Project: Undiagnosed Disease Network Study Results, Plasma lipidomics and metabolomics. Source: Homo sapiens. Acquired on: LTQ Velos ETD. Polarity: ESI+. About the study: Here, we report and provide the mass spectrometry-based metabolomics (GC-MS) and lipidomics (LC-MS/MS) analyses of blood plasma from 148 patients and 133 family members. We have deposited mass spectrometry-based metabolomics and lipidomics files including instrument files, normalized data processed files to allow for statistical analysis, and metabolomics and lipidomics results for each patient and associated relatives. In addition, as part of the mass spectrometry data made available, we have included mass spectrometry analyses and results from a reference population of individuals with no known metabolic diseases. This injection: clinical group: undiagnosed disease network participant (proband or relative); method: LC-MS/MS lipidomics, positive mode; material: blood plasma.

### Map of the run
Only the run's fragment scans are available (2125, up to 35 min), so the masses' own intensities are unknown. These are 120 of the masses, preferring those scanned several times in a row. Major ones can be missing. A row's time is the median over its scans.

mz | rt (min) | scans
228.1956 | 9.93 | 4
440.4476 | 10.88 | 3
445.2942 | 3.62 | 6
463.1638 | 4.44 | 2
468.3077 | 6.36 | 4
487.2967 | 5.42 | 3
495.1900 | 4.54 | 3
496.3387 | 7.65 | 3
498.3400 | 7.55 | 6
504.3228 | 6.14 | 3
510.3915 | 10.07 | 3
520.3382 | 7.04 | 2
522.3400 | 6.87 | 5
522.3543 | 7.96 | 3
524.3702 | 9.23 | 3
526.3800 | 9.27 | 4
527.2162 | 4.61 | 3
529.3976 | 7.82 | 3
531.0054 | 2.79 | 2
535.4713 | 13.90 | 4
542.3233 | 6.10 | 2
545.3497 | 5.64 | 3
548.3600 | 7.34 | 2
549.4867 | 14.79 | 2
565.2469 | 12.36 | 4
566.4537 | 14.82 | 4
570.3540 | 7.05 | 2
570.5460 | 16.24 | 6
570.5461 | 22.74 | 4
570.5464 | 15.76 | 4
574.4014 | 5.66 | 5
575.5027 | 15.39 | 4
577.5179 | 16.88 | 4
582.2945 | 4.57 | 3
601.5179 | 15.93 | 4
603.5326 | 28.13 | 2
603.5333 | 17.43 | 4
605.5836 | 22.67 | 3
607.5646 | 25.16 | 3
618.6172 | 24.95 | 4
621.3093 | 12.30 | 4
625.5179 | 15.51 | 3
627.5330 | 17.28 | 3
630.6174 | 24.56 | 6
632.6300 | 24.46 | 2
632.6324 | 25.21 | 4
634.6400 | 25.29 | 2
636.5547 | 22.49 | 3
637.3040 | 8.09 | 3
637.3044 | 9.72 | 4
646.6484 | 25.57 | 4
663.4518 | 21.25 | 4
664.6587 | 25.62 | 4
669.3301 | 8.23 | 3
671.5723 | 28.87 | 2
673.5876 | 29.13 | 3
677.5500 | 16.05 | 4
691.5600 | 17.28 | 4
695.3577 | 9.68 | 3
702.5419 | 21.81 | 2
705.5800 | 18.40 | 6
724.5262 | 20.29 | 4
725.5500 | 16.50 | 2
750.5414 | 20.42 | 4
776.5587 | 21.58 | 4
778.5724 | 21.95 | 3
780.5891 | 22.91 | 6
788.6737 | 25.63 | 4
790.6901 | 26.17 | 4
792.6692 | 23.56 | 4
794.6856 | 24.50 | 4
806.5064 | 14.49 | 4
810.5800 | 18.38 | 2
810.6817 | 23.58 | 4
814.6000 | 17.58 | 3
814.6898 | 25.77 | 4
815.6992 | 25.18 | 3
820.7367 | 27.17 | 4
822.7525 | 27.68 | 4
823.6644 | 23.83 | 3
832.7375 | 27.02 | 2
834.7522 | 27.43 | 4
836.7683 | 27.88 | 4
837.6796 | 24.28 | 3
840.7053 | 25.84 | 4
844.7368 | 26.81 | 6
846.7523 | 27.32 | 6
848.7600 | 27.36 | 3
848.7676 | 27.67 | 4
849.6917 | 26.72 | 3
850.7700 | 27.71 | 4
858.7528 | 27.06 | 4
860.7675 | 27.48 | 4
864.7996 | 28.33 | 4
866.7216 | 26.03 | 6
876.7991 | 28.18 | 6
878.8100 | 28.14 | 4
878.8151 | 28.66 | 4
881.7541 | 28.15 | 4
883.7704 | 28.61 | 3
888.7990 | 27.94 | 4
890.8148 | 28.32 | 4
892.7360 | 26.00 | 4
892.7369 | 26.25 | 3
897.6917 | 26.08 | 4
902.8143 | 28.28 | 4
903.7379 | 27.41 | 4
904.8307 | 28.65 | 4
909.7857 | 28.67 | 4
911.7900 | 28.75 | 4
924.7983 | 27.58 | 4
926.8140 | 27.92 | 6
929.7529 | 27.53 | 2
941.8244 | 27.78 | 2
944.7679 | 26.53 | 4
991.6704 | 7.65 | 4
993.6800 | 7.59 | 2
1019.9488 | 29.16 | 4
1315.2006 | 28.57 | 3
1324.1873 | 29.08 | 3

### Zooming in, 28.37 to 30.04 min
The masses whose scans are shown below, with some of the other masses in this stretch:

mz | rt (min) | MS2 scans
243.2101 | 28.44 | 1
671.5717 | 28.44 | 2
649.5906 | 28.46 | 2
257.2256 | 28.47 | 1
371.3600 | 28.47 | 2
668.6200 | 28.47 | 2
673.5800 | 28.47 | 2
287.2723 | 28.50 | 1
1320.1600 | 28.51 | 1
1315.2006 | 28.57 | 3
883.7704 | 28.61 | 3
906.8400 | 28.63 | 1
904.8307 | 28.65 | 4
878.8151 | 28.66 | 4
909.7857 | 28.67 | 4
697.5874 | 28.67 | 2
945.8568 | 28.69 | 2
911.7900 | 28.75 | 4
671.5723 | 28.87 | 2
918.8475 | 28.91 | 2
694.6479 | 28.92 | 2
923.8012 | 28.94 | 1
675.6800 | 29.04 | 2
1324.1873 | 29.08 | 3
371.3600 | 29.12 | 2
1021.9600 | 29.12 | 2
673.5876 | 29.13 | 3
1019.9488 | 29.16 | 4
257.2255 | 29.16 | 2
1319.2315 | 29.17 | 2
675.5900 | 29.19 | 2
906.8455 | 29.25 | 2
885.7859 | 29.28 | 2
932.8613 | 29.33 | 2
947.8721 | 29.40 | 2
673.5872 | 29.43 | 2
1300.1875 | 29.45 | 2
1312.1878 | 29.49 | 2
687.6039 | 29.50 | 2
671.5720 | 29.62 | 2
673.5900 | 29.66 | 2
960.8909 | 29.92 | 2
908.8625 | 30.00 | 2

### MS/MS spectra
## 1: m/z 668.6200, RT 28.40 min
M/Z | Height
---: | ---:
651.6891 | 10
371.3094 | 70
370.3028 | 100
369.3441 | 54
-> Ion formula probably C41H82NO5+. A better scan would help confirm this. Some main peaks are unassigned, so the spectrum may be mixed.

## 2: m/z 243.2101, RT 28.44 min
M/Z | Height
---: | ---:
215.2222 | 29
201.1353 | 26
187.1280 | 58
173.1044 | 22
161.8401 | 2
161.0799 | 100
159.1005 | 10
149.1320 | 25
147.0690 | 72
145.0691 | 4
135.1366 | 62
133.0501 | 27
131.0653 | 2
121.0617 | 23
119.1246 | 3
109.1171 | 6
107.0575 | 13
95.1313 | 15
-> The ion is C18H27+. A better scan would help confirm this. Some main peaks are unassigned, so the spectrum may be mixed.

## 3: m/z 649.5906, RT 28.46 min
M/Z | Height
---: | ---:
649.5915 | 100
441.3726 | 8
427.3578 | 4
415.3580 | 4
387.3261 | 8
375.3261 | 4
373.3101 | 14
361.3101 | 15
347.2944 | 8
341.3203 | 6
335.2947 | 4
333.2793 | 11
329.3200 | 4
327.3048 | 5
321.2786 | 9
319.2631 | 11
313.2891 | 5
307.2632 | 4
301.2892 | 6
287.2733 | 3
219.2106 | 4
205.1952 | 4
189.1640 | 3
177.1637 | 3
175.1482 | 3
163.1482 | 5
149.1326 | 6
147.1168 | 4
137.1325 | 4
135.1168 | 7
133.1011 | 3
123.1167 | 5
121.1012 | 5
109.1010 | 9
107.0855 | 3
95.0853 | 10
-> Ion formula probably C45H77O2+.
Peak assignments:
- m/z 95.0853 C7H11+
- m/z 107.0855 C8H11+
- m/z 109.1010 C8H13+
- m/z 121.1012 C9H13+
- m/z 123.1167 C9H15+
- m/z 133.1011 C10H13+
- m/z 135.1168 C10H15+
- m/z 137.1325 C10H17+
- m/z 147.1168 C11H15+
- m/z 149.1326 C11H17+
- m/z 163.1482 C12H19+
- m/z 175.1482 C13H19+
- m/z 177.1637 C13H21+
- m/z 189.1640 C14H21+
- m/z 205.1952 C15H25+
- m/z 219.2106 C16H27+
- m/z 287.2733 C21H35+
- m/z 301.2892 C22H37+
- m/z 307.2632 C20H35O2+
- m/z 313.2891 C23H37+
- m/z 319.2631 C21H35O2+
- m/z 321.2786 C21H37O2+
- m/z 327.3048 C24H39+
- m/z 329.3200 C24H41+
- m/z 333.2793 C22H37O2+
- m/z 335.2947 C22H39O2+
- m/z 341.3203 C25H41+
- m/z 347.2944 C23H39O2+
- m/z 361.3101 C24H41O2+
- m/z 373.3101 C25H41O2+
- m/z 375.3261 C25H43O2+
- m/z 387.3261 C26H43O2+
- m/z 415.3580 C28H47O2+
- m/z 427.3578 C29H47O2+
- m/z 441.3726 C30H49O2+
- m/z 649.5915 C45H77O2+ precursor

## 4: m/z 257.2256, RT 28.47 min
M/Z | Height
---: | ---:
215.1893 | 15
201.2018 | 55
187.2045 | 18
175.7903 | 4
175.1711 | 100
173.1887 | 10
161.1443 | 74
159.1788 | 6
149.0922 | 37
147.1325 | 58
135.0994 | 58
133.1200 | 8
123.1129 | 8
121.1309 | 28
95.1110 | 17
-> The ion is C19H29+. A better scan would help confirm this. Some main peaks are unassigned, so the spectrum may be mixed.

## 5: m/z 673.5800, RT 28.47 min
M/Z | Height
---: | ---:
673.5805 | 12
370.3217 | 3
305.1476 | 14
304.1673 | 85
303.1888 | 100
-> Ion formula probably C45H76NaO2+. The selected precursor is its M+2 isotope peak.

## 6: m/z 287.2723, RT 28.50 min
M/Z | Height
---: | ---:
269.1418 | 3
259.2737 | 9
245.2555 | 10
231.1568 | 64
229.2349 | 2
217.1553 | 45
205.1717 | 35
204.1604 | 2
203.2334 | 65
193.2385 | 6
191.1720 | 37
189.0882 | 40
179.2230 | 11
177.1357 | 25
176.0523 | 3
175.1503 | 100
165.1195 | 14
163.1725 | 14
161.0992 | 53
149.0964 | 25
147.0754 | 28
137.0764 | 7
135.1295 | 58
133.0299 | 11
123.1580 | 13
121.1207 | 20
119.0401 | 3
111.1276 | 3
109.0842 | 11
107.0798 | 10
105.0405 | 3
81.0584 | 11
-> The ion is C21H35+. A better scan would help confirm this. Some main peaks are unassigned, so the spectrum may be mixed.

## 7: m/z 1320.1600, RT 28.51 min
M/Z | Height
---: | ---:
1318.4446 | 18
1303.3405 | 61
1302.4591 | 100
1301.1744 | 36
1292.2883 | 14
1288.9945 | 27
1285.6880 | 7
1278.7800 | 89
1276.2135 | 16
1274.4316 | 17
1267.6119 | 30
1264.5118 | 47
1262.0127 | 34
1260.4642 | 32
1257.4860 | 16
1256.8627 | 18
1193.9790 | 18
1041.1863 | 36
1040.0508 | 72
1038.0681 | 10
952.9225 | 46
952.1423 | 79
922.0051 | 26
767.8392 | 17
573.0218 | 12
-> The ion is C90H152NaO4+. This ion alone may not settle the call.

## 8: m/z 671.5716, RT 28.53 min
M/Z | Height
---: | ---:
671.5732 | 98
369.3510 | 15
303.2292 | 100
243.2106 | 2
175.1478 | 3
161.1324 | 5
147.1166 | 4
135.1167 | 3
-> Tentative: CE 18:2 (C45H76O2, [M+Na]+). Double-bond position and branching are not determined.
Peak assignments:
- m/z 161.1324 C12H17+
- m/z 303.2292 C18H32NaO2+
- m/z 369.3510 C27H45+
- m/z 671.5732 C45H76NaO2+ precursor

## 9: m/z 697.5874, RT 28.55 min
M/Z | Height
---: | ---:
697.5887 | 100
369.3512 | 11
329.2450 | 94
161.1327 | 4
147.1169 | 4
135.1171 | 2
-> C47H78NaO2+; most likely C47H78O2 as [M+Na]+. No structure assigned.
Peak assignments:
- m/z 147.1169 C11H15+
- m/z 161.1327 C12H17+
- m/z 329.2450 C20H34NaO2+
- m/z 369.3512 C27H45+
- m/z 697.5887 C47H78NaO2+ precursor

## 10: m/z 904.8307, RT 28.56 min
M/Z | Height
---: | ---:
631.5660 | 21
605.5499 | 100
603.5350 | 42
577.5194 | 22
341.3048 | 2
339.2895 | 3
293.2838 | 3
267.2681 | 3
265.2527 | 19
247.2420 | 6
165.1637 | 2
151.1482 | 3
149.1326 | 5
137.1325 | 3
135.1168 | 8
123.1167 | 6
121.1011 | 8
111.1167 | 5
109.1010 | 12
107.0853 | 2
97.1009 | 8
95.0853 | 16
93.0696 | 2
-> triacylglycerol; TG 54:2; C57H106O6; [M+NH4]+.
Peak assignments:
- m/z 95.0853 C7H11+
- m/z 97.1009 C7H13+
- m/z 109.1010 C8H13+
- m/z 111.1167 C8H15+
- m/z 121.1011 C9H13+
- m/z 123.1167 C9H15+
- m/z 135.1168 C10H15+
- m/z 149.1326 C11H17+
- m/z 247.2420 C18H31+
- m/z 265.2527 C18H33O+
- m/z 577.5194 C37H69O4+
- m/z 603.5350 C39H71O4+
- m/z 605.5499 C39H73O4+
- m/z 631.5660 C41H75O4+

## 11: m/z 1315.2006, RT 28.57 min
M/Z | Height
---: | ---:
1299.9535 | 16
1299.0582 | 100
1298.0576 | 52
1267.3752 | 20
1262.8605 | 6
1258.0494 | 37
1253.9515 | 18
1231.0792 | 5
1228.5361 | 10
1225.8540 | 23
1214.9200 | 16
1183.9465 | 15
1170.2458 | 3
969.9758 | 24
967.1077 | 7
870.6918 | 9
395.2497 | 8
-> The ion is C90H156NO4+. This ion alone may not settle the call. Some main peaks are unassigned, so the spectrum may be mixed.

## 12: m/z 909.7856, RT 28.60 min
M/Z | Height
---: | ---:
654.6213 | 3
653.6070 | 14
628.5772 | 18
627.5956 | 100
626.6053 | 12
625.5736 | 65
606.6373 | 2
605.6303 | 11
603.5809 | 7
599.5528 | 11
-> Comes out with scan 10, and together they fit one molecule, C57H106O6, as [M+NH4]+ there and [M+Na]+ here. The ion is then C57H106NaO6+.

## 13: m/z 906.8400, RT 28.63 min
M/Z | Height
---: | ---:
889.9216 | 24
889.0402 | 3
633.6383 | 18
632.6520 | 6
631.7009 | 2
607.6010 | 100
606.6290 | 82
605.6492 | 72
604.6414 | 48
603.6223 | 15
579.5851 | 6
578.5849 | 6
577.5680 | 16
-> Ion formula probably C57H110NO6+. The selected precursor is its M+2 isotope peak.

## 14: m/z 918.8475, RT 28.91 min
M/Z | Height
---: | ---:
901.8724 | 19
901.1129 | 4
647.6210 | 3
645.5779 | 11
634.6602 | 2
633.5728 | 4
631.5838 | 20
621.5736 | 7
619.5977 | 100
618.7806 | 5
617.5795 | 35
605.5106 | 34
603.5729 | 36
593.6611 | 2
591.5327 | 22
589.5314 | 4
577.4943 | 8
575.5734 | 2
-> The ion is C58H112NO6+.

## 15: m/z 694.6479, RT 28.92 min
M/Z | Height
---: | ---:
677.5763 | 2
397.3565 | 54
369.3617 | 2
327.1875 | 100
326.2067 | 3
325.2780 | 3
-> Ion formula probably C47H84NO2+. A better scan would help confirm this. Some main peaks are unassigned, so the spectrum may be mixed.

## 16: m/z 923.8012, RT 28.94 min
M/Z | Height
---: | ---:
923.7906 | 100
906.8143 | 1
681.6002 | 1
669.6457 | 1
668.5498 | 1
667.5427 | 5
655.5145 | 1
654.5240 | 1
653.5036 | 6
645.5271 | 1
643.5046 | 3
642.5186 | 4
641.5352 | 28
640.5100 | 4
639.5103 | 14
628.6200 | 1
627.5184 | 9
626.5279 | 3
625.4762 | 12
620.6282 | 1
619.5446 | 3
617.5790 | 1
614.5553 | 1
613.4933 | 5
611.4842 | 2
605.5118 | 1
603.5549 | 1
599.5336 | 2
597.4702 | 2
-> Ion formula probably C60H107O6+. A better scan would help confirm this.

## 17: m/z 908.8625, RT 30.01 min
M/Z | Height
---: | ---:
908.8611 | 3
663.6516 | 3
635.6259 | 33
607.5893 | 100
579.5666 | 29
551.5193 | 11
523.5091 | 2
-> The ion is C57H114NO6+.

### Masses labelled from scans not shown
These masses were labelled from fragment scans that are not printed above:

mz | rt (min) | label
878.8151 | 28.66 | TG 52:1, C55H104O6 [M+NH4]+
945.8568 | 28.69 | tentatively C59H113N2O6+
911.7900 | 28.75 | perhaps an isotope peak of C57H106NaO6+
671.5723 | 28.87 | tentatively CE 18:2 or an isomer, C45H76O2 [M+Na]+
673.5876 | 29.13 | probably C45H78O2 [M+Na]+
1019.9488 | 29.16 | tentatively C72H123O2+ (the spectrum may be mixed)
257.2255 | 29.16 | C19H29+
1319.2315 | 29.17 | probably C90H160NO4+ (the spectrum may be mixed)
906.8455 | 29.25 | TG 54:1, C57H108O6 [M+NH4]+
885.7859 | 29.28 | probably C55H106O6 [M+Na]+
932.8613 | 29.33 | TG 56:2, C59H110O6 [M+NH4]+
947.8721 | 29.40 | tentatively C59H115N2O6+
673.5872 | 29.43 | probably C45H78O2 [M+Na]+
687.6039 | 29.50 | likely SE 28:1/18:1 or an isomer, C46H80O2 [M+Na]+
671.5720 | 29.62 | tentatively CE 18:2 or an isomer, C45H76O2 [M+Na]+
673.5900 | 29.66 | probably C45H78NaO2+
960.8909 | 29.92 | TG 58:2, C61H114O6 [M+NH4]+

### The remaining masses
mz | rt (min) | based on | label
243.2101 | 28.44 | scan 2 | probably C18H27+ (the spectrum may be mixed)
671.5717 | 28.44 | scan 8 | tentatively CE 18:2 or an isomer, C45H76O2 [M+Na]+
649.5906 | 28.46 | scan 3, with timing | probably [M+H]+ of the molecule that gives 671.5717 (tentatively CE 18:2 or an isomer)
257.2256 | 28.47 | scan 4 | probably C19H29+ (the spectrum may be mixed)
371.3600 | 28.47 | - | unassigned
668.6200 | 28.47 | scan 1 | tentatively C41H82NO5+ (the spectrum may be mixed)
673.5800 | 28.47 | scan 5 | perhaps an isotope peak of C45H76NaO2+
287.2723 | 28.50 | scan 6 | probably C21H35+ (the spectrum may be mixed)
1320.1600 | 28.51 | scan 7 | probably C90H152NaO4+
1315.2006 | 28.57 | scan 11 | probably C90H156NO4+ (the spectrum may be mixed)
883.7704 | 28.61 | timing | probably [M+Na]+ of the molecule that gives 878.8151 (TG 52:1)
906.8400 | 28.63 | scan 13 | perhaps an isotope peak of C57H110NO6+
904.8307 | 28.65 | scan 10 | TG 54:2, C57H106O6 [M+NH4]+
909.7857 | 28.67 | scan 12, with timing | probably [M+Na]+ of the molecule that gives 904.8307 (TG 54:2)
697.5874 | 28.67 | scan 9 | probably C47H78O2 [M+Na]+
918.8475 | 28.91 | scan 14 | probably C58H112NO6+
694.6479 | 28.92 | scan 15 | tentatively C47H84NO2+ (the spectrum may be mixed)
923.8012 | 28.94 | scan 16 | tentatively C60H107O6+
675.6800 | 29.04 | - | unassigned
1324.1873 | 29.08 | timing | probably [2M+Na]+ of the molecule that gives 673.5876 (C45H78O2)
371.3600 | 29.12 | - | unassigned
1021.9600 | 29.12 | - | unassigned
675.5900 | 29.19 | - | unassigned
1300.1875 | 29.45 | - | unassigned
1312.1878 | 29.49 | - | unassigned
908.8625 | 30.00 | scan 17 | C57H114NO6+

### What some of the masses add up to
- At 28.44 min, 2 masses probably come from one molecule, tentatively CE 18:2 or an isomer (C45H76O2): 671.5717 [M+Na]+ and 649.5906 [M+H]+.
- At 28.65 min, 2 masses probably come from one molecule, TG 54:2 (C57H106O6): 904.8307 [M+NH4]+ and 909.7857 [M+Na]+.
- At 28.66 min, 2 masses probably come from one molecule, TG 52:1 (C55H104O6): 878.8151 [M+NH4]+ and 883.7704 [M+Na]+.
- At 29.13 min, 2 masses probably come from one molecule, C45H78O2: 673.5876 [M+Na]+ and 1324.1873 [2M+Na]+.